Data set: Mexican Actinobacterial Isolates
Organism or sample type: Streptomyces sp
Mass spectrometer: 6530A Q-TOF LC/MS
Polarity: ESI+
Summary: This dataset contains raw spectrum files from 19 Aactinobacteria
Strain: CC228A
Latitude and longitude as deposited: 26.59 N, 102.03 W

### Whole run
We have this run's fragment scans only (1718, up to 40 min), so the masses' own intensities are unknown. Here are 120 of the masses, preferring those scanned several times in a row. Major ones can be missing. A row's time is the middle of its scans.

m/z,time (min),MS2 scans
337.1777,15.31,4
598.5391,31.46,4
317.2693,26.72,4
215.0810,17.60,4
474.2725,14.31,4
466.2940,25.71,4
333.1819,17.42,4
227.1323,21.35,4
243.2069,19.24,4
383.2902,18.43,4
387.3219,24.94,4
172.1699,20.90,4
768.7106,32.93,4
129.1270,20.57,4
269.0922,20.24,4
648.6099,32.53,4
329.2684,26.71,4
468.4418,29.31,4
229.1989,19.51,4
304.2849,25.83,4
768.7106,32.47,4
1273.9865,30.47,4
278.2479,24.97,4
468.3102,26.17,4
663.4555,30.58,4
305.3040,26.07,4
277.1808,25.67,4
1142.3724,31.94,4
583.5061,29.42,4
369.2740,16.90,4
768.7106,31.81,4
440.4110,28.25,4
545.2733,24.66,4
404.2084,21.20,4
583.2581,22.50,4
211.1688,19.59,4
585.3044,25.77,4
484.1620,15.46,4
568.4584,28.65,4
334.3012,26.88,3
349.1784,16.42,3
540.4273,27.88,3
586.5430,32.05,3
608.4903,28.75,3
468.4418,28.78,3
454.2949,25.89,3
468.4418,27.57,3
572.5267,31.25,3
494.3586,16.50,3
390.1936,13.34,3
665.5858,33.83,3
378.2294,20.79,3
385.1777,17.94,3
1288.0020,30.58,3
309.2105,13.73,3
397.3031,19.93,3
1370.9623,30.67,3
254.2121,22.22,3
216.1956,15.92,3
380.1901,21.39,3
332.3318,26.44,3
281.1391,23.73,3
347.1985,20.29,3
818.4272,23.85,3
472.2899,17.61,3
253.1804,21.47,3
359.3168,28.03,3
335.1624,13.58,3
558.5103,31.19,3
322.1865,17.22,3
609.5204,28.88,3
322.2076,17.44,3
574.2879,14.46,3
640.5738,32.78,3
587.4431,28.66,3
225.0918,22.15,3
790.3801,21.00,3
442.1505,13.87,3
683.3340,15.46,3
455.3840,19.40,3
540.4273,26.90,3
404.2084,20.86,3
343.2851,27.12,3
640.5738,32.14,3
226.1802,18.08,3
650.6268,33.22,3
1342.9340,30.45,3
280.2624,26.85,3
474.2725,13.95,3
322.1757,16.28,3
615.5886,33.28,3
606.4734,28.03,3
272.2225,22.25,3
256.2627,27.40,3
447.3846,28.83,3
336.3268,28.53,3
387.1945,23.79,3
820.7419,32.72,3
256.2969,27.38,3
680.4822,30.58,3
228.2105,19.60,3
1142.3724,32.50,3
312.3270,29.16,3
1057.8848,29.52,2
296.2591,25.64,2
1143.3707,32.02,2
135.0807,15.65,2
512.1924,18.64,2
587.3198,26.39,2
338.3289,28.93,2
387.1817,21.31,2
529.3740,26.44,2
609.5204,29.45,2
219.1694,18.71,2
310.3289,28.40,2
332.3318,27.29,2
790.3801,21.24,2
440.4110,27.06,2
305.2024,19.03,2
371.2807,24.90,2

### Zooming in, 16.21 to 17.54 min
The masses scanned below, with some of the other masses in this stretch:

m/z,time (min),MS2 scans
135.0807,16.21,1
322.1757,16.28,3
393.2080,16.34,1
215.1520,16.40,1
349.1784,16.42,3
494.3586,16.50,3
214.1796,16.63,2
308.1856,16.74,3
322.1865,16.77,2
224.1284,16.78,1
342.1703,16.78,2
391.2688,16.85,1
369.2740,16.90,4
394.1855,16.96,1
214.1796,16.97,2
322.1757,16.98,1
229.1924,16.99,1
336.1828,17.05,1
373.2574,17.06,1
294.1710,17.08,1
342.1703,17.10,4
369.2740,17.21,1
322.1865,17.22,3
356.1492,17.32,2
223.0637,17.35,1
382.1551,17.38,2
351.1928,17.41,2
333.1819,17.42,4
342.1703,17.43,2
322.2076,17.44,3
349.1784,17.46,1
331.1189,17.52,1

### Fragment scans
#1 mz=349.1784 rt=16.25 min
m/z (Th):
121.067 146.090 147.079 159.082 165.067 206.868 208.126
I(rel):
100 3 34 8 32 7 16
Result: Ranked ion formulas (unconfirmed): C21H26NaO3+ 0.08. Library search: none.

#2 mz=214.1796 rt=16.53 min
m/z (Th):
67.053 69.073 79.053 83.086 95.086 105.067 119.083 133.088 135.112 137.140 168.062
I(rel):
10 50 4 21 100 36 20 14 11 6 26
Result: Ion formula C12H24NO2+; adduct and structure open.

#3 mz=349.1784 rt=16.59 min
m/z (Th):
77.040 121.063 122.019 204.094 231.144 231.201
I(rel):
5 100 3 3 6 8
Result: Ranked ion formulas (unconfirmed): C15H29N2O5S+ 0.10. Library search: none.

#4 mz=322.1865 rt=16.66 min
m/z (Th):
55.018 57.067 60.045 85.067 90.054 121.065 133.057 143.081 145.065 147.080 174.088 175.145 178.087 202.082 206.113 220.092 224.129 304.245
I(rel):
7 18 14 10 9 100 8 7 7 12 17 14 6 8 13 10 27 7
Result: Small ions: 90.054 C3H8NO2+, 60.045 C2H6NO+, 55.018 C3H3O+. Ranked ion formulas (unconfirmed): C14H28NO7+ 0.46. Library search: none.

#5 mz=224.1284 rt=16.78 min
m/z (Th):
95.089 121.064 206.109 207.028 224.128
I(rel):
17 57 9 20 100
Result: Ion formula probably C12H18NO3+.
Peaks: m/z 121.064 C8H9O+ (C4H9NO2 lost); m/z 224.128 C12H18NO3+ precursor

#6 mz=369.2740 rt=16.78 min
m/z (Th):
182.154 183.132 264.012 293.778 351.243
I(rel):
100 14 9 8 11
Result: Ranked ion formulas (unconfirmed): C20H37N2O4+ 0.17. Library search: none.

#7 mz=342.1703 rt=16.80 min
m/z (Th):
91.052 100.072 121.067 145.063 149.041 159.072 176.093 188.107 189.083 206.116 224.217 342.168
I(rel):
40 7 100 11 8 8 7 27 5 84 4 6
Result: Ion formula probably C20H24NO4+. A better scan would help confirm this. Some main peaks are unassigned, so the spectrum may be mixed.

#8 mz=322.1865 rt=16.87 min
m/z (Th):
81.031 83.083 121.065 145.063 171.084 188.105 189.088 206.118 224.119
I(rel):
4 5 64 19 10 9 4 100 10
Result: No formula scored well. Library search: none.

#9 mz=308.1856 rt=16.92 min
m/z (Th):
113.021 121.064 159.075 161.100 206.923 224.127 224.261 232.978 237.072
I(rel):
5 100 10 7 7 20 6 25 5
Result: Ion formula probably C17H26NO4+.
Peaks: m/z 121.064 C8H9O+ (C9H17NO3 lost); m/z 224.127 C12H18NO3+ (C5H8O lost)

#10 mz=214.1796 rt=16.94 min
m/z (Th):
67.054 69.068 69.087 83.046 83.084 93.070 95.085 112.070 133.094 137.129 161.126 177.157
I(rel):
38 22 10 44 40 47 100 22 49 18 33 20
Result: Ion formula C12H24NO2+; adduct and structure open.
Peaks: m/z 67.054 C5H7+ (C7H17NO2 lost); m/z 83.084 C6H11+ (C6H13NO2 lost); m/z 93.070 C7H9+; m/z 95.085 C7H11+ (C5H13NO2 lost)

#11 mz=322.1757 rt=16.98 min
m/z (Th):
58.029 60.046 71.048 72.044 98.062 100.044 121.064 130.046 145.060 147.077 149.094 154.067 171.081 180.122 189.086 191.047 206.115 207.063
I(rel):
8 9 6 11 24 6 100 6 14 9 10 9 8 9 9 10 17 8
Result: Small ions: 72.044 C3H6NO+, 60.046 C2H6NO+, 58.029 C2H4NO+. Ranked ion formulas (unconfirmed): C16H24N3O4+ 0.32. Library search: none.

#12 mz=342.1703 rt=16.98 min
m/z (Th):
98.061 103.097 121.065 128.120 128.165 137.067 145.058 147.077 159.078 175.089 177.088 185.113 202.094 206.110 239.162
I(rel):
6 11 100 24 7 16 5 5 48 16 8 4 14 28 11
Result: Ion formula probably C20H24NO4+.
Peaks: m/z 98.061 C5H8NO+; m/z 121.065 C8H9O+

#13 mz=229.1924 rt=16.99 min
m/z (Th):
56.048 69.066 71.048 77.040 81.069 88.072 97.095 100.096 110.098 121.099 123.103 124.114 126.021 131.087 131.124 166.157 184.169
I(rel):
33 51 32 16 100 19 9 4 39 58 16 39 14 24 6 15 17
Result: Small ions: 124.114 C8H14N+, 110.098 C7H12N+, 56.048 C3H6N+. No formula scored well. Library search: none.

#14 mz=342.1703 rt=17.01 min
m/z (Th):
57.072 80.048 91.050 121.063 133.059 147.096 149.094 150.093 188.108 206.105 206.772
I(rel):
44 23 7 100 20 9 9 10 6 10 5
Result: Ion formula probably C20H24NO4+.
Peaks: m/z 57.072 C4H9+; m/z 80.048 C5H6N+; m/z 121.063 C8H9O+; m/z 150.093 C9H12NO+ (C11H12O3 lost); m/z 188.108 C12H14NO+ (C8H10O3 lost)

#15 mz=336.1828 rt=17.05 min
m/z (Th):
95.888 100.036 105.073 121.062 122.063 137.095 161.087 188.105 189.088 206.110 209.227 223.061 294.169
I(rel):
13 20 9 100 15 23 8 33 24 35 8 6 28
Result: No formula scored well. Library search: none.

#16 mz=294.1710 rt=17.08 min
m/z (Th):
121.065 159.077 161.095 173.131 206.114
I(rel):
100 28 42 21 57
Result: Ion formula probably C16H24NO4+.
Peaks: m/z 121.065 C8H9O+ (C8H15NO3 lost); m/z 161.095 C11H13O+ (C5H11NO3 lost); m/z 173.131 C13H17+ (C3H7NO4 lost)

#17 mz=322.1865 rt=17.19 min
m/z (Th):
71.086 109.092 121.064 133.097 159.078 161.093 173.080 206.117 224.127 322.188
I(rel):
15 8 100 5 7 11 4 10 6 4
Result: Small ions: 71.086 C5H11+. No formula scored well. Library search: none.

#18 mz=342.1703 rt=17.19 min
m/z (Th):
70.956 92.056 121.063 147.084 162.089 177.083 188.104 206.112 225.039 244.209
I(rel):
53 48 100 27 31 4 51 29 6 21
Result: Ion formula probably C20H24NO4+.
Peaks: m/z 121.063 C8H9O+

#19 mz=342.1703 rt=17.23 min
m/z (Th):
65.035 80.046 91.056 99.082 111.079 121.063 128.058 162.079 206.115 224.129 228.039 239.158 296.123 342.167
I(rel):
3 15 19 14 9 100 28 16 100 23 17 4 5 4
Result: Ion formula probably C20H24NO4+. A better scan would help confirm this. Some main peaks are unassigned, so the spectrum may be mixed.

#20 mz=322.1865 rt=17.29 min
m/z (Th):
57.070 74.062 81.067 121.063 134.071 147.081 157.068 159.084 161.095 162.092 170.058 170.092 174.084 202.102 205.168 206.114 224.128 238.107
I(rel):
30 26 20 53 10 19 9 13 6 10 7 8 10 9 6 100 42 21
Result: Small ions: 74.062 C3H8NO+, 57.070 C4H9+. Ranked ion formulas (unconfirmed): C14H28NO7+ 0.45. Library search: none.

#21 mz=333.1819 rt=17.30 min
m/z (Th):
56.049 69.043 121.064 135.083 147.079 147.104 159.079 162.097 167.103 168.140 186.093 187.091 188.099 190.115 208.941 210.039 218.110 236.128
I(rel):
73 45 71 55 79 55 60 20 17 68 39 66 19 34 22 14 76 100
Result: Small ions: 168.140 C10H18NO+, 56.049 C3H6N+. No formula scored well. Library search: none.

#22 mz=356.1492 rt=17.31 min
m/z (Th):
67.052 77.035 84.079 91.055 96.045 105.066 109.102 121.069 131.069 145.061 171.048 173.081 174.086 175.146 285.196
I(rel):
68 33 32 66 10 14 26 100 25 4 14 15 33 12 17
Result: Small ions: 109.102 C8H13+, 84.079 C5H10N+. Often a marker: 84.079 (lysine or pipecolate immonium); isomers are possible. No formula scored well. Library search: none.

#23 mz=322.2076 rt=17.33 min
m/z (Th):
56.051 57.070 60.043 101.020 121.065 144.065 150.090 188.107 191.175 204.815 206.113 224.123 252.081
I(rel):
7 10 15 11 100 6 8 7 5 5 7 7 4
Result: Small ions: 60.043 C2H6NO+, 57.070 C4H9+, 56.051 C3H6N+. No formula scored well. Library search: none.

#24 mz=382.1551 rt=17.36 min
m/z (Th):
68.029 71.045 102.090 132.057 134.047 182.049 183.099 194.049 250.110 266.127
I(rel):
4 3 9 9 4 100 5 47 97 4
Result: Likely formula C16H23N5O4S ([M+H]+, ion C16H24N5O4S+).
Candidates for C16H23N5O4S [M+H]+, with the chance of each: CSc1nc(NCC=C(C)C)c2ncn(C3OC(CO)C(O)C3O)c2n1 0.12; C=C(C)CCNc1nc(SC)nc2c1ncn2C1OC(CO)C(O)C1O 0.12; CSc1nc(NC=CC(C)C)c2ncn(C3OC(CO)C(O)C3O)c2n1 0.03; other 0.73

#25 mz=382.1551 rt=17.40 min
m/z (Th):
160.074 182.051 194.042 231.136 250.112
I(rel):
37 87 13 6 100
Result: Likely CSc1nc(NCC=C(C)C)c2ncn(C3OC(CO)C(O)C3O)c2n1 (C16H23N5O4S, [M+H]+).
Peaks: m/z 250.112 C11H16N5S+ from *n1cnc2c(NCC=C(C)C)nc(SC)nc21
Candidates for C16H23N5O4S [M+H]+, with the chance of each: CSc1nc(NCC=C(C)C)c2ncn(C3OC(CO)C(O)C3O)c2n1 0.70; other 0.30

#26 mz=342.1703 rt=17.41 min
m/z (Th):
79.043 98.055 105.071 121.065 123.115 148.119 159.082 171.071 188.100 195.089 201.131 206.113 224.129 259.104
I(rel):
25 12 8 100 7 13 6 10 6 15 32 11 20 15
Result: Ion formula probably C20H24NO4+.
Peaks: m/z 105.071 C8H9+; m/z 121.065 C8H9O+; m/z 123.115 C9H15+; m/z 159.082 C11H11O+ (C9H13NO3 lost); m/z 224.129 C12H18NO3+ (C8H6O lost)

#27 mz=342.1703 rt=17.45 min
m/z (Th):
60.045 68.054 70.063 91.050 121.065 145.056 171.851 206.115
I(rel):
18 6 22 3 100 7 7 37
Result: Ion formula C20H24NO4+; adduct and structure open.
Peaks: m/z 60.045 C2H6NO+; m/z 121.065 C8H9O+

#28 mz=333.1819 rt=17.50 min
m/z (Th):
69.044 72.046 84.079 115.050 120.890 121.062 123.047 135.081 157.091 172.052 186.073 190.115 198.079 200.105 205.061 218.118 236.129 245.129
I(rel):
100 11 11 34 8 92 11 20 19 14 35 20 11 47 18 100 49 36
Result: Ion formula probably C18H25N2O4+.
Peaks: m/z 69.044 C3H5N2+; m/z 72.046 C3H6NO+; m/z 84.079 C5H10N+; m/z 115.050 C4H7N2O2+; m/z 121.062 C3H9N2O3+; m/z 135.081 C9H11O+ (C9H14N2O3 lost); m/z 205.061 C10H9N2O3+ (C8H16O lost); m/z 218.118 C13H16NO2+ (C5H9NO2 lost); m/z 236.129 C13H18NO3+ (C5H7NO lost); m/z 245.129 C14H17N2O2+ (C4H8O2 lost)

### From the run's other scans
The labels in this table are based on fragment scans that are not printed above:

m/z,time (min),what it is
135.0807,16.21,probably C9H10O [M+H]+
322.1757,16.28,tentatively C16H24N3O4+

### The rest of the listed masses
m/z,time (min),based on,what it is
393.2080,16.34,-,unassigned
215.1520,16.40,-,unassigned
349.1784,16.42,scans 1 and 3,unassigned
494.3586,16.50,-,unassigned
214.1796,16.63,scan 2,probably C12H24NO2+
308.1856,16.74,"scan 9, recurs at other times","tentatively C17H26NO4+ (perhaps background, or a peak's tail)"
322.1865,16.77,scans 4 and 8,unassigned
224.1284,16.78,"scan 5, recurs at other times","tentatively C12H18NO3+ (perhaps background, or a peak's tail)"
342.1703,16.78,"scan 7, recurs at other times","tentatively C20H24NO4+ (the spectrum may be mixed) (perhaps background, or a peak's tail)"
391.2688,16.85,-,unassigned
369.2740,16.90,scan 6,unassigned
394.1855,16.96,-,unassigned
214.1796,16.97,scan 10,C12H24NO2+
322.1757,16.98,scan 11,unassigned
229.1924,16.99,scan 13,unassigned
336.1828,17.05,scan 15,unassigned
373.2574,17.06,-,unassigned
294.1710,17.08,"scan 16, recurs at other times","tentatively C16H24NO4+ (perhaps background, or a peak's tail)"
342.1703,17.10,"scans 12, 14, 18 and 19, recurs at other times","tentatively C20H24NO4+ (perhaps background, or a peak's tail)"
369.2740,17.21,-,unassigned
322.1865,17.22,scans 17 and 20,unassigned
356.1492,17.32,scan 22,unassigned
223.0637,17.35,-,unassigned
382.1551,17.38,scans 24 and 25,"likely CSc1nc(NCC=C(C)C)c2ncn(C3OC(CO)C(O)C3O)c2n1, C16H23N5O4S [M+H]+"
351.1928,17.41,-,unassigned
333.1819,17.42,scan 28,tentatively C18H25N2O4+
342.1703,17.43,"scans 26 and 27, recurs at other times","tentatively C20H24NO4+ (perhaps background, or a peak's tail)"
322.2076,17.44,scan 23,unassigned
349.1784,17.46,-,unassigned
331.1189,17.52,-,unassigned